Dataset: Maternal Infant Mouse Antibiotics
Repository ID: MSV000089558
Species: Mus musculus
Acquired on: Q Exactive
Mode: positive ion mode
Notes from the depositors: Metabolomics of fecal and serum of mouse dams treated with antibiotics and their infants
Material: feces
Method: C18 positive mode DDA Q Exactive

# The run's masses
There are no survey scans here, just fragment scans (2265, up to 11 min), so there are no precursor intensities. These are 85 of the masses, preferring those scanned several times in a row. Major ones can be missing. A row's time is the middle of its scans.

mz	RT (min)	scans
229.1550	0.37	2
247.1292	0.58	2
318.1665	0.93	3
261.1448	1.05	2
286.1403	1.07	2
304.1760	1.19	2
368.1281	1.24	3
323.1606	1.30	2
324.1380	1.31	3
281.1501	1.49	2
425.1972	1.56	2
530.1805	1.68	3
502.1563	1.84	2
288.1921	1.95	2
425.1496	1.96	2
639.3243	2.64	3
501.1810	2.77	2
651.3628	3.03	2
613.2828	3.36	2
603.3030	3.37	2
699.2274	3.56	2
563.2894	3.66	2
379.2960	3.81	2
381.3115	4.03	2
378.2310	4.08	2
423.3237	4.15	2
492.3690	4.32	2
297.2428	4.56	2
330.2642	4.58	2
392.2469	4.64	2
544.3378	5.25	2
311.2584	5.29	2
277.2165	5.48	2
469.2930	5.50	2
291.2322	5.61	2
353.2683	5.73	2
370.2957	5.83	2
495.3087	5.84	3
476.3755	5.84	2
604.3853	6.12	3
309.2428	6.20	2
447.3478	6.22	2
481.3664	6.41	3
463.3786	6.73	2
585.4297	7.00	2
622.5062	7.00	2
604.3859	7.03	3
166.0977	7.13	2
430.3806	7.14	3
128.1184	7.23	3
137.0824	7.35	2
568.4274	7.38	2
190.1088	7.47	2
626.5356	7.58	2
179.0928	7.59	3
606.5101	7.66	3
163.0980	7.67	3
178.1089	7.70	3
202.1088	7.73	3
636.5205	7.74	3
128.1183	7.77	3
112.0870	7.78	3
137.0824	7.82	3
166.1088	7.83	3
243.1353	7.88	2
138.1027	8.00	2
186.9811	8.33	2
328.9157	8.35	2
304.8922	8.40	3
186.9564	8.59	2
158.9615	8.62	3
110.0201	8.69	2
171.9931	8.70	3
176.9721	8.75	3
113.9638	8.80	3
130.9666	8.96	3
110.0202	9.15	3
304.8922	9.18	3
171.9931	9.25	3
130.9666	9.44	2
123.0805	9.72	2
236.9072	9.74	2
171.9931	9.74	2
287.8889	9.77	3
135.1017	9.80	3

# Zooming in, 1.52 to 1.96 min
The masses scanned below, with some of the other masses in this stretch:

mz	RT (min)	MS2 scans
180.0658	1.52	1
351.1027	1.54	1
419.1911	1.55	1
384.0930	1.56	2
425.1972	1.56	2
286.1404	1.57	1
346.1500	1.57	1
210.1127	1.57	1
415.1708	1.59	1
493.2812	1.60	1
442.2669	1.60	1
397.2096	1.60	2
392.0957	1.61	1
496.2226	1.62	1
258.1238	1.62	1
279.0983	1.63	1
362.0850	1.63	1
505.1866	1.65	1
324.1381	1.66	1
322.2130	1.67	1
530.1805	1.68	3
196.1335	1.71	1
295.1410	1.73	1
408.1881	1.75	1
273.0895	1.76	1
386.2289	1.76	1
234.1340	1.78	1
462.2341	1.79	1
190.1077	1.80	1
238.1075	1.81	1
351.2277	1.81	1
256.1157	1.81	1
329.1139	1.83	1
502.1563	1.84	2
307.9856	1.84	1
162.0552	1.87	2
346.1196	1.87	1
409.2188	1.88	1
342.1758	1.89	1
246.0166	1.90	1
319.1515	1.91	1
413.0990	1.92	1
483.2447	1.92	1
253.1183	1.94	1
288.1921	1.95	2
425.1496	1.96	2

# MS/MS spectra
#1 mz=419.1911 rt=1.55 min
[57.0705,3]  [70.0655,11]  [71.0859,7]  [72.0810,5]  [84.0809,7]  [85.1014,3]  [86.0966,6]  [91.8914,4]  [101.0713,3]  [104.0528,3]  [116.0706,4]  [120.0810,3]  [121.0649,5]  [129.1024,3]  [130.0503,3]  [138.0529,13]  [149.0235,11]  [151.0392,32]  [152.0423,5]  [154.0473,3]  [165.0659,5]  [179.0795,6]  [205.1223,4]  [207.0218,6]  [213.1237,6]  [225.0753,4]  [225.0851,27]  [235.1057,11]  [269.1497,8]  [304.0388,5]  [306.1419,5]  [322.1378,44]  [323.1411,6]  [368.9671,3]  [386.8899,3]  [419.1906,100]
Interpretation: Likely formula C18H28N4O6 ([M+Na]+, ion C18H28N4NaO6+). Confidence 0.97. Likely class: Polypeptides.
Peak assignments: 57.0705 C4H9+; 70.0655 C4H8N+; 71.0859 C5H11+; 72.0810 C4H10N+; 84.0809 C5H10N+; 85.1014 C6H13+; 86.0966 C5H12N+; 101.0713 C4H9N2O+; 116.0706 C5H10NO2+; 120.0810 C8H10N+; 121.0649 C8H9O+; 129.1024 C6H13N2O+; 130.0503 C5H8NO3+; 138.0529 C5H9NNaO2+; 149.0235 C8H5O3+; 151.0392 C8H7O3+; 154.0473 C5H9NNaO3+; 165.0659 C8H9N2O2+; 179.0795 C7H12N2NaO2+; 205.1223 C13H17O2+; 213.1237 C10H17N2O3+; 225.0851 C8H14N2NaO4+; 235.1057 C10H16N2NaO3+; 269.1497 C13H21N2O4+; 306.1419 C13H21N3NaO4+; 322.1378 C13H21N3NaO5+; 419.1906 C18H28N4NaO6+ (precursor)

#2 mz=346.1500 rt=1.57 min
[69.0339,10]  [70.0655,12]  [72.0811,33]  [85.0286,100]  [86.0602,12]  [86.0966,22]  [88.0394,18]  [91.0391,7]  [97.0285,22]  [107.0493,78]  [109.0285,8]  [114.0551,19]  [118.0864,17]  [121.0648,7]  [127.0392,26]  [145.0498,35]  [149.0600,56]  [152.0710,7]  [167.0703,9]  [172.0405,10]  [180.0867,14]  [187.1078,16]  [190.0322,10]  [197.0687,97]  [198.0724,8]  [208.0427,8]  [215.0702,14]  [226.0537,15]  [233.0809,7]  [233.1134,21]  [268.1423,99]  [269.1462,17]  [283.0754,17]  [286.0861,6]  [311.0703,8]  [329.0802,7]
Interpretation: The ion is C15H24NO8+. Confidence 1.00.
Peak assignments: 69.0339 C4H5O+; 85.0286 C4H5O2+; 91.0391 C3H7O3+; 97.0285 C5H5O2+; 107.0493 C7H7O+; 109.0285 C6H5O2+; 121.0648 C8H9O+; 127.0392 C6H7O3+; 145.0498 C6H9O4+; 149.0600 C9H9O2+; 152.0710 C8H10NO2+; 167.0703 C9H11O3+; 172.0405 C10H6NO2+; 180.0867 C6H14NO5+; 197.0687 C9H11NO4+•; 215.0702 C13H11O3+; 233.0809 C13H13O4+

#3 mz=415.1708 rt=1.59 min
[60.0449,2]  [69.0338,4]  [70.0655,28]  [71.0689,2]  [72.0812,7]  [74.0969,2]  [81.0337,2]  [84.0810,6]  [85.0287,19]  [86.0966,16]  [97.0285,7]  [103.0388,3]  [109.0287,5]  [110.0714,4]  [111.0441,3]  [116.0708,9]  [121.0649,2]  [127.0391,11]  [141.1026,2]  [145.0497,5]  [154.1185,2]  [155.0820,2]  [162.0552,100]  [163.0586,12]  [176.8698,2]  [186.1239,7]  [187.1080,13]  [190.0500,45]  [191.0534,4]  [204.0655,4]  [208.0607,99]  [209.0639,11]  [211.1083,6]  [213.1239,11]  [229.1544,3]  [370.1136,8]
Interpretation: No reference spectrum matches. Formula candidates: C18H27N2O9+ 0.17. Fragments with one fitting formula: 127.0391 C6H7O3+, 116.0708 C5H10NO2+, 97.0285 C5H5O2+, 86.0966 C5H12N+, 85.0287 C4H5O2+, 84.0810 C5H10N+, 72.0812 C4H10N+, 70.0655 C4H8N+. Often a marker: 86.0966 (leucine or isoleucine immonium), 70.0655 (proline immonium); isomers are possible.

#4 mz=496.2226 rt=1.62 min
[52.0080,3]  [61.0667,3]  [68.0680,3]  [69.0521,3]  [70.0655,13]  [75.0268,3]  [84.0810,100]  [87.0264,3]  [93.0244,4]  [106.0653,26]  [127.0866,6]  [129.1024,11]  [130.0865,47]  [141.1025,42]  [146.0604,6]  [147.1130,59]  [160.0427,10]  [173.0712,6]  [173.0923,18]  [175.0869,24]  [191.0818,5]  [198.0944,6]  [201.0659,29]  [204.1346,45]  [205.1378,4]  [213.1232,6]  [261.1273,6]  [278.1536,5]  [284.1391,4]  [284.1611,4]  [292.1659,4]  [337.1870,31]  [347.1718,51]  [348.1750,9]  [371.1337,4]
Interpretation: Likely formula C22H33N5O6S ([M+H]+, ion C22H34N5O6S+). Confidence 0.98.
Peak assignments: 70.0655 C4H8N+; 84.0810 C5H10N+; 106.0653 C7H8N+; 127.0866 C6H11N2O+; 129.1024 C6H13N2O+; 130.0865 C6H12NO2+; 141.1025 C7H13N2O+; 146.0604 C9H8NO+; 147.1130 C6H15N2O2+; 160.0427 C6H10NO2S+; 173.0712 C10H9N2O+; 173.0923 C7H13N2O3+; 175.0869 C10H11N2O+; 191.0818 C10H11N2O2+; 198.0944 C10H16NOS+; 204.1346 C8H18N3O3+; 213.1232 C10H17N2O3+; 284.1611 C13H22N3O4+; 292.1659 C15H22N3O3+; 337.1870 C16H25N4O4+; 347.1718 C17H23N4O4+
Structure candidates for C22H33N5O6S [M+H]+, most likely first: CC1(C)SC(C(NC(=O)C(N)c2ccccc2)C(=O)NCCCCC(N)C(=O)O)NC1C(=O)O (in silico) 0.22; none of these 0.78

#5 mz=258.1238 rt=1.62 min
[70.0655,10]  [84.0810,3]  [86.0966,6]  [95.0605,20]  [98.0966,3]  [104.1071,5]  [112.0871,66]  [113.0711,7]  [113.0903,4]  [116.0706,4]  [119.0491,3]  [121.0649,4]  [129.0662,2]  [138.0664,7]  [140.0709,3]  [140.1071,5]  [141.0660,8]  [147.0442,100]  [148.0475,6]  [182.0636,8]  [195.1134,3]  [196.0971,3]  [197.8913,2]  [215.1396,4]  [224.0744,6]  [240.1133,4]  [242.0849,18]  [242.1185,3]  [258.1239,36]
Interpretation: Likely formula C14H15N3O2 ([M+H]+, ion C14H16N3O2+). Confidence 0.94. Likely class: Cinnamic acids and derivatives.
Peak assignments: 70.0655 C4H8N+; 95.0605 C5H7N2+; 112.0871 C5H10N3+; 113.0711 C5H9N2O+; 116.0706 C5H10NO2+; 121.0649 C8H9O+; 138.0664 C6H8N3O+; 141.0660 C6H9N2O2+; 147.0442 C9H7O2+; 258.1239 C14H16N3O2+ (precursor)

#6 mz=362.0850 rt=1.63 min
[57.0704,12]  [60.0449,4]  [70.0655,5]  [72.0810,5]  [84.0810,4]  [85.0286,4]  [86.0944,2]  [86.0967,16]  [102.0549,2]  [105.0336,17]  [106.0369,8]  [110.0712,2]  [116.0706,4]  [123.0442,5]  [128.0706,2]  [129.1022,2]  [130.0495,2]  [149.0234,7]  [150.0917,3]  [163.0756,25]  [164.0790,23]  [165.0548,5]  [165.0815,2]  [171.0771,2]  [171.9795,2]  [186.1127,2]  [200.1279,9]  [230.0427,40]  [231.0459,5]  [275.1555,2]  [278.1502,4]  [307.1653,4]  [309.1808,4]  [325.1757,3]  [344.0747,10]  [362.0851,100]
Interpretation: Ion formula probably C15H17NNaO8+. Another ion of the same compound would help confirm this. Confidence 0.74.
Peak assignments: 57.0704 C4H9+; 60.0449 C2H6NO+; 70.0655 C4H8N+; 72.0810 C4H10N+; 84.0810 C5H10N+; 85.0286 C4H5O2+; 86.0967 C5H12N+; 102.0549 C4H8NO2+; 105.0336 C7H5O+; 116.0706 C5H10NO2+; 123.0442 C7H7O2+; 128.0706 C6H10NO2+; 130.0495 C5H8NO3+; 149.0234 C8H5O3+; 150.0917 C9H12NO+; 163.0756 C10H11O2+; 165.0548 C9H9O3+; 230.0427 C10H9NNaO4+; 344.0747 C15H15NNaO7+; 362.0851 C15H17NNaO8+ (precursor)

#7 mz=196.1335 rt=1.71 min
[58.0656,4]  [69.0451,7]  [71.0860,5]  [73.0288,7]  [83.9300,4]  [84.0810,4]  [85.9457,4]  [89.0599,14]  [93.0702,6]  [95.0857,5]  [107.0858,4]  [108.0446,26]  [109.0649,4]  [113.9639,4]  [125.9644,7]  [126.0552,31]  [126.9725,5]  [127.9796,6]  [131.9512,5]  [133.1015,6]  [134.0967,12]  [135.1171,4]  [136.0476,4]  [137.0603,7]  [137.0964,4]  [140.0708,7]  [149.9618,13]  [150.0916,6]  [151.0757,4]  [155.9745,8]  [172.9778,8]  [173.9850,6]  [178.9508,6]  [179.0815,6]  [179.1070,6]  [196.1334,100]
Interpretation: The ion is C11H18NO2+. Confidence 0.97.
Peak assignments: 58.0656 C3H8N+; 71.0860 C5H11+; 73.0288 C3H5O2+; 84.0810 C5H10N+; 93.0702 C7H9+; 95.0857 C7H11+; 107.0858 C8H11+; 108.0446 C6H6NO+; 109.0649 C7H9O+; 126.0552 C6H8NO2+; 133.1015 C10H13+; 134.0967 C9H12N+; 135.1171 C10H15+; 137.0603 C8H9O2+; 137.0964 C9H13O+; 140.0708 C7H10NO2+; 150.0916 C9H12NO+; 151.0757 C9H11O2+; 179.1070 C11H15O2+; 196.1334 C11H18NO2+ (precursor)

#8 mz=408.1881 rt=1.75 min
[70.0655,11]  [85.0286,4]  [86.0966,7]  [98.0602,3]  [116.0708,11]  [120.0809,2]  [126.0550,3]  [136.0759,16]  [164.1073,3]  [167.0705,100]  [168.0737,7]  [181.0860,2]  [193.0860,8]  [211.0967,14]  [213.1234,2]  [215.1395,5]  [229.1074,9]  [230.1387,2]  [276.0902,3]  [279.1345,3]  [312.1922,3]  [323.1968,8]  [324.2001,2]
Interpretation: Likely formula C17H26O10 ([M+NH4]+, ion C17H30NO10+). Confidence 0.89.
Peak assignments: 167.0705 C9H11O3+; 193.0860 C11H13O3+; 211.0967 C11H15O4+; 229.1074 C11H17O5+
Structure candidates for C17H26O10 [M+NH4]+, most likely first: COc1cc(CC(O)CO)cc(OC)c1OC1OC(CO)C(O)C(O)C1O 0.18; Todatriol glucoside, COc1cc(CC(O)COC2OC(CO)C(O)C(O)C2O)cc(O)c1OC 0.07; COc1cc(CC(O)COC2OC(CO)C(O)C(O)C2O)cc(OC)c1O 0.04; COc1cc(CC(CO)OC2OC(CO)C(O)C(O)C2O)cc(OC)c1O (in silico) 0.03; none of these 0.68

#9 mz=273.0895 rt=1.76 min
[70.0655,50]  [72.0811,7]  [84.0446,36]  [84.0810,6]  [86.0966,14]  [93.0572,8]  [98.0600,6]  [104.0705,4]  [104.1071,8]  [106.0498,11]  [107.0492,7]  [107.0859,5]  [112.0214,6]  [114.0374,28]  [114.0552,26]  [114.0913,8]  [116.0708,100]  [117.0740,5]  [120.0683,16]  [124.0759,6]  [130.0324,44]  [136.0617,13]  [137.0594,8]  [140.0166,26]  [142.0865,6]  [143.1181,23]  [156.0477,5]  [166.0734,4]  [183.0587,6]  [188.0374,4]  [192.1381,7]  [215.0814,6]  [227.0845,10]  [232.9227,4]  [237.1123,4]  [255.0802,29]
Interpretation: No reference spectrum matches. No formula scored well. Fragments with one fitting formula: 143.1181 C7H15N2O+, 142.0865 C7H12NO2+, 136.0617 C5H6N5+, 124.0759 C7H10NO+, 116.0708 C5H10NO2+, 114.0913 C6H12NO+, 114.0552 C5H8NO2+, 107.0859 C8H11+, 107.0492 C7H7O+, 106.0498 C3H8NO3+, 104.1071 C5H14NO+, 98.0600 C5H8NO+, 86.0966 C5H12N+, 84.0810 C5H10N+, 84.0446 C4H6NO+, 72.0811 C4H10N+, 70.0655 C4H8N+. Often a marker: 84.0446 (glutamate or glutamine fragment), 70.0655 (proline immonium); isomers are possible.

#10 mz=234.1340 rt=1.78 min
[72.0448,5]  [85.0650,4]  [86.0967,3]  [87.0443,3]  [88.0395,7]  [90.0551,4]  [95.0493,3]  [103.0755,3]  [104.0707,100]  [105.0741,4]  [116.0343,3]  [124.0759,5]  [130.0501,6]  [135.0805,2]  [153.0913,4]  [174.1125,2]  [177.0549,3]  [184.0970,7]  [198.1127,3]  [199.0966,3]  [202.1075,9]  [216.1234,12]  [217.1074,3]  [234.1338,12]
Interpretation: [M+H]+ of C10H19NO5; best candidate, uncertain: Methyl pantothenate, COC(=O)CCNC(=O)C(O)C(C)(C)CO. Confidence 0.64. Likely class: Carboxylic acids and derivatives.
Peak assignments: 72.0448 C3H6NO+; 85.0650 C5H9O+; 88.0395 C3H6NO2+; 90.0551 C3H8NO2+; 104.0707 C4H10NO2+; 124.0759 C7H10NO+; 130.0501 C5H8NO3+; 153.0913 C9H13O2+; 184.0970 C9H14NO3+; 202.1075 C9H16NO4+; 216.1234 C10H18NO4+; 234.1338 C10H20NO5+ (precursor)
Structure candidates for C10H19NO5 [M+H]+, most likely first: Methyl pantothenate, COC(=O)CCNC(=O)C(O)C(C)(C)CO 0.64; none of these 0.36

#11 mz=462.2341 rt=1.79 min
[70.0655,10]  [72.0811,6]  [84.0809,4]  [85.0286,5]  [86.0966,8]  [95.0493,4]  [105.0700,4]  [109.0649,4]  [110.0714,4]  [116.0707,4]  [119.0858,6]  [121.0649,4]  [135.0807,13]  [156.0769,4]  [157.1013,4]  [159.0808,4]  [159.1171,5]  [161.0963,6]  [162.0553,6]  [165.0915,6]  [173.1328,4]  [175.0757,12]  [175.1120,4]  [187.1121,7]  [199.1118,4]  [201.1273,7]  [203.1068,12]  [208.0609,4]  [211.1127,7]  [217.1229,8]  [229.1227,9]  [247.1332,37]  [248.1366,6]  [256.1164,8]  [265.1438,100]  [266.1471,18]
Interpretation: Likely formula C21H32O10 ([M+NH4]+, ion C21H36NO10+). Confidence 0.97. Likely class: Prenol lipids.
Peak assignments: 85.0286 C4H5O2+; 95.0493 C6H7O+; 109.0649 C7H9O+; 119.0858 C9H11+; 121.0649 C8H9O+; 135.0807 C9H11O+; 159.0808 C11H11O+; 159.1171 C12H15+; 161.0963 C11H13O+; 162.0553 C9H8NO2+; 165.0915 C10H13O2+; 173.1328 C13H17+; 175.0757 C11H11O2+; 175.1120 C12H15O+; 187.1121 C13H15O+; 201.1273 C14H17O+; 203.1068 C13H15O2+; 208.0609 C10H10NO4+; 211.1127 C15H15O+; 217.1229 C14H17O2+; 229.1227 C15H17O2+; 247.1332 C15H19O3+; 265.1438 C15H21O4+
Structure candidates for C21H32O10 [M+NH4]+, most likely first: dihydrophaseic acid 4-O-glucoside, CC(C=CC1(O)C2(C)COC1(C)CC(OC1OC(CO)C(O)C(O)C1O)C2)=CC(=O)O 0.27; CC1C2(OC3OC(CO)C(O)C(O)C3O)CC34CC(=O)OC3(CC(O)C4C)C1(C)CO2 0.05; none of these 0.68

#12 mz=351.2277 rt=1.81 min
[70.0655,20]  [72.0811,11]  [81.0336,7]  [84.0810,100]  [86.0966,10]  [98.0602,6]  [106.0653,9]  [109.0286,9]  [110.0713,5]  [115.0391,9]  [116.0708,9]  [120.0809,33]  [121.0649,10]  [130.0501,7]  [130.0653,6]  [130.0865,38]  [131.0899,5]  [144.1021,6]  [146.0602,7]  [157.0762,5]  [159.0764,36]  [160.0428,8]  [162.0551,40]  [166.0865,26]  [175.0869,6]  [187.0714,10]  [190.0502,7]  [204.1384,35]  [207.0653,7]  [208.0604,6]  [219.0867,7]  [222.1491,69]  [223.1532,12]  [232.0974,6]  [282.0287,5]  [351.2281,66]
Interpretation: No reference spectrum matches. Formula candidates: C19H31N2O4+ 0.48. Fragments with one fitting formula: 166.0865 C9H12NO2+, 159.0764 C6H11N2O3+, 144.1021 C7H14NO2+, 130.0865 C6H12NO2+, 130.0653 C9H8N+, 130.0501 C5H8NO3+, 121.0649 C8H9O+, 120.0809 C8H10N+, 116.0708 C5H10NO2+, 115.0391 C5H7O3+, 109.0286 C6H5O2+, 106.0653 C7H8N+, 98.0602 C5H8NO+, 86.0966 C5H12N+, 84.0810 C5H10N+, 81.0336 C5H5O+, 72.0811 C4H10N+, 70.0655 C4H8N+. Often a marker: 120.0809 (phenylalanine immonium), 84.0810 (lysine or pipecolate immonium), 70.0655 (proline immonium); isomers are possible.

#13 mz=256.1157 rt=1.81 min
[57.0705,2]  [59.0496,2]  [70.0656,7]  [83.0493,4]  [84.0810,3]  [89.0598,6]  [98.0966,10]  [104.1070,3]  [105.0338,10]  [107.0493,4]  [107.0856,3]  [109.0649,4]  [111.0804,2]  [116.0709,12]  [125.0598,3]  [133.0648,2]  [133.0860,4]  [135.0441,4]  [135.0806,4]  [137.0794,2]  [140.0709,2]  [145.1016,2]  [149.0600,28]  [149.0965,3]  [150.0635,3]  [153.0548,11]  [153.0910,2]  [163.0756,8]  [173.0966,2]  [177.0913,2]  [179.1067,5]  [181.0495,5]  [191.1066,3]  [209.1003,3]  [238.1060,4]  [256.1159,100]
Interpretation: Appears at about the same time as scan 10, and the two masses fit one molecule, C10H19NO5, as [M+H]+ there and [M+Na]+ here. That would make the ion C10H19NNaO5+.
Peak assignments: 57.0705 C4H9+; 59.0496 C3H7O+; 70.0656 C4H8N+; 83.0493 C5H7O+; 84.0810 C5H10N+; 89.0598 C4H9O2+; 98.0966 C6H12N+; 104.1070 C5H14NO+; 105.0338 C7H5O+; 107.0493 C7H7O+; 107.0856 C8H11+; 109.0649 C7H9O+; 111.0804 C7H11O+; 116.0709 C5H10NO2+; 125.0598 C7H9O2+; 133.0648 C9H9O+; 133.0860 C6H13O3+; 135.0441 C8H7O2+; 135.0806 C9H11O+; 140.0709 C7H10NO2+; 149.0600 C9H9O2+; 153.0548 C8H9O3+; 153.0910 C9H13O2+; 163.0756 C10H11O2+; 238.1060 C10H17NNaO4+; 256.1159 C10H19NNaO5+ (precursor)

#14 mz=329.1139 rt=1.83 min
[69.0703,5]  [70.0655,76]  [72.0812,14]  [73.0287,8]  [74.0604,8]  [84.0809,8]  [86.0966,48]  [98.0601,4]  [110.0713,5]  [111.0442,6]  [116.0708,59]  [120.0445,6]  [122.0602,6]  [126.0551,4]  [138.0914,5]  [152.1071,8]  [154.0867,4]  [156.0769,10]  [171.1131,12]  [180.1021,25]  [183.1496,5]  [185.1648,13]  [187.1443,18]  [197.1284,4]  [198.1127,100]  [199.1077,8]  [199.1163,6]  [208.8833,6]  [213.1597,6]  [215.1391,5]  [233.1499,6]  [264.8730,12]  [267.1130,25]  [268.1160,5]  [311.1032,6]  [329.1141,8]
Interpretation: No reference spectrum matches. No formula scored well. Fragments with one fitting formula: 171.1131 C8H15N2O2+, 156.0769 C6H10N3O2+, 122.0602 C7H8NO+, 116.0708 C5H10NO2+, 111.0442 C6H7O2+, 110.0713 C5H8N3+, 86.0966 C5H12N+, 84.0809 C5H10N+, 74.0604 C3H8NO+, 73.0287 C3H5O2+, 72.0812 C4H10N+, 70.0655 C4H8N+. Often a marker: 86.0966 (leucine or isoleucine immonium), 70.0655 (proline immonium); isomers are possible.

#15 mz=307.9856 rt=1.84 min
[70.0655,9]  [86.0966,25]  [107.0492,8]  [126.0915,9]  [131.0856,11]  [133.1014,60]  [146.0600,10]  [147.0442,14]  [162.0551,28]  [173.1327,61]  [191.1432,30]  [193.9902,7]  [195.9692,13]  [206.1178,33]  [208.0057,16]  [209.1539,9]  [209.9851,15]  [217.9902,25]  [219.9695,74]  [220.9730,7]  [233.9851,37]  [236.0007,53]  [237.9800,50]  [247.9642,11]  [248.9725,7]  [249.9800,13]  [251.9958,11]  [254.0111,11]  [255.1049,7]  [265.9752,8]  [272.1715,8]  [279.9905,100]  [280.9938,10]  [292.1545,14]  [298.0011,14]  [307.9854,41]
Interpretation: Likely metal adduct ion. Confidence 0.55.

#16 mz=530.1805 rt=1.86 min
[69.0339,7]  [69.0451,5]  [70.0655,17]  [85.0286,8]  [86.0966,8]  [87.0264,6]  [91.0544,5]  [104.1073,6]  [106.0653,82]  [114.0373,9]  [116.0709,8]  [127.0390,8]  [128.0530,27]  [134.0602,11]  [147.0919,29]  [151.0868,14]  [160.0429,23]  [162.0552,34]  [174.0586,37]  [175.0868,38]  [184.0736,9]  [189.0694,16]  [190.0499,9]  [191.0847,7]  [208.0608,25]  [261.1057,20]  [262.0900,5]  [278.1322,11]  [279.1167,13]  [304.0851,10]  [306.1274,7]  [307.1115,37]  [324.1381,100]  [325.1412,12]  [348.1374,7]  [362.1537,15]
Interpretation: Likely formula C22H31N3O10S ([M+H]+, ion C22H32N3O10S+). Confidence 0.85. Likely class: Carboxylic acids and derivatives.
Peak assignments: 69.0339 C4H5O+; 69.0451 C3H5N2+; 70.0655 C4H8N+; 85.0286 C4H5O2+; 86.0966 C5H12N+; 87.0264 C4H7S+; 91.0544 C7H7+; 104.1073 C5H14NO+; 106.0653 C7H8N+; 114.0373 C5H8NS+; 116.0709 C5H10NO2+; 127.0390 C6H7O3+; 128.0530 C6H10NS+; 134.0602 C8H8NO+; 147.0919 C9H11N2+; 151.0868 C8H11N2O+; 160.0429 C6H10NO2S+; 162.0552 C9H8NO2+; 174.0586 C7H12NO2S+; 175.0868 C10H11N2O+; 190.0499 C10H8NO3+; 191.0847 C7H15N2O2S+; 208.0608 C10H10NO4+; 261.1057 C14H17N2OS+; 262.0900 C14H16NO2S+; 278.1322 C14H20N3OS+; 304.0851 C12H18NO6S+; 306.1274 C15H20N3O2S+; 307.1115 C15H19N2O3S+; 324.1381 C15H22N3O3S+; 348.1374 C17H22N3O3S+; 362.1537 C18H24N3O3S+
Structure candidates for C22H31N3O10S [M+H]+, most likely first: CC1(C)SC(C(NC(=O)C(N)c2ccccc2)C(=O)OC2OC(CO)C(O)C(O)C2O)NC1C(=O)O (in silico) 0.19; none of these 0.81

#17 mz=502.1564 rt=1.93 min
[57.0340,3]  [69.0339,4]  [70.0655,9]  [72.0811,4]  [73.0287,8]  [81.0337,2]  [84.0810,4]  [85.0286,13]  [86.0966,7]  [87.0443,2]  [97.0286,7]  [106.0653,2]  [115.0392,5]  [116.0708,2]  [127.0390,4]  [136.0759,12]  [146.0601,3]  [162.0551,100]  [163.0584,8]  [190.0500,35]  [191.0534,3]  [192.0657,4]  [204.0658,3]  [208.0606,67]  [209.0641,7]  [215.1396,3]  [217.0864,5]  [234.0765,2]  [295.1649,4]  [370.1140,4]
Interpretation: The ion is C21H28NO13+. Confidence 1.00. Likely class: Indoles and derivatives.
Peak assignments: 70.0655 C4H8N+; 72.0811 C4H10N+; 73.0287 C3H5O2+; 85.0286 C4H5O2+; 86.0966 C5H12N+; 97.0286 C5H5O2+; 115.0392 C5H7O3+; 127.0390 C6H7O3+; 136.0759 C8H10NO+; 162.0551 C9H8NO2+; 190.0500 C10H8NO3+; 208.0606 C10H10NO4+; 217.0864 C13H13O3+; 370.1140 C16H20NO9+

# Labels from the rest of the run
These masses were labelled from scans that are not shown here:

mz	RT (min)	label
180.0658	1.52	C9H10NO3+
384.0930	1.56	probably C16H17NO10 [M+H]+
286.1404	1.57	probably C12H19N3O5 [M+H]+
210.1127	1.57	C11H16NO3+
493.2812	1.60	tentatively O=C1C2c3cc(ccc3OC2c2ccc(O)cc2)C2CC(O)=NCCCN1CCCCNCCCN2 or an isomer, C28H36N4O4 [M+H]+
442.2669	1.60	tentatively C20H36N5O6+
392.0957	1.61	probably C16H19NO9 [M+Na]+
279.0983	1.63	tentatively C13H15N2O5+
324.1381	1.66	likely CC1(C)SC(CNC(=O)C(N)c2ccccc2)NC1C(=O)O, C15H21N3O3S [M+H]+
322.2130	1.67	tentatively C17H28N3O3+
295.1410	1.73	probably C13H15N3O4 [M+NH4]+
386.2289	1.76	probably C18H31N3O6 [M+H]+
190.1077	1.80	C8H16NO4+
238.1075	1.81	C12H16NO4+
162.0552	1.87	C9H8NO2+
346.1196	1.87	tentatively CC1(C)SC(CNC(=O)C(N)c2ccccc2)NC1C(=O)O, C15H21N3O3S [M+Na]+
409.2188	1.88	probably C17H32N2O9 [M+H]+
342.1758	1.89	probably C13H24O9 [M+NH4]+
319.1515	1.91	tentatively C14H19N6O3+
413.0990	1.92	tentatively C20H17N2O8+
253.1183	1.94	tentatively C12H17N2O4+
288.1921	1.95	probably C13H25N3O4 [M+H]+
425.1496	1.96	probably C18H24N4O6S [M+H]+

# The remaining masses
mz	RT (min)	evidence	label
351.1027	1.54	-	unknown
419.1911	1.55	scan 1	probably C18H28N4O6 [M+Na]+
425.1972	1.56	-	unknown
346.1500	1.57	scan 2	C15H24NO8+
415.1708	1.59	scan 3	unknown
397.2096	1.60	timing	probably [M+H]+ of the molecule that gives 419.1911 (C18H28N4O6)
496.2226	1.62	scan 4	probably C22H33N5O6S [M+H]+
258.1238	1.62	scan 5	probably C14H15N3O2 [M+H]+
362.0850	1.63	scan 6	tentatively C15H17NNaO8+
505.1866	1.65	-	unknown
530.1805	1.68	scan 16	probably C22H31N3O10S [M+H]+
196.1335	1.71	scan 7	C11H18NO2+
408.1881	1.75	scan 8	probably C17H26O10 [M+NH4]+
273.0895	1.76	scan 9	unknown
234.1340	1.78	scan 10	tentatively Methyl pantothenate, C10H19NO5 [M+H]+
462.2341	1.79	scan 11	probably C21H32O10 [M+NH4]+
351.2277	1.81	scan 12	unknown
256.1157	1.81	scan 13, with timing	probably [M+Na]+ of the molecule that gives 234.1340 (tentatively Methyl pantothenate)
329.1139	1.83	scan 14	unknown
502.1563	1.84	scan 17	C21H28NO13+
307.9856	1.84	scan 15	probably a metal adduct ion
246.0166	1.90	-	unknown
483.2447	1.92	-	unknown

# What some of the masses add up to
- At 1.55 min, 2 masses probably come from one molecule, C18H28N4O6: 419.1911 [M+Na]+ and 397.2096 [M+H]+.
- At 1.78 min, 2 masses probably come from one molecule, tentatively Methyl pantothenate (C10H19NO5): 234.1340 [M+H]+ and 256.1157 [M+Na]+.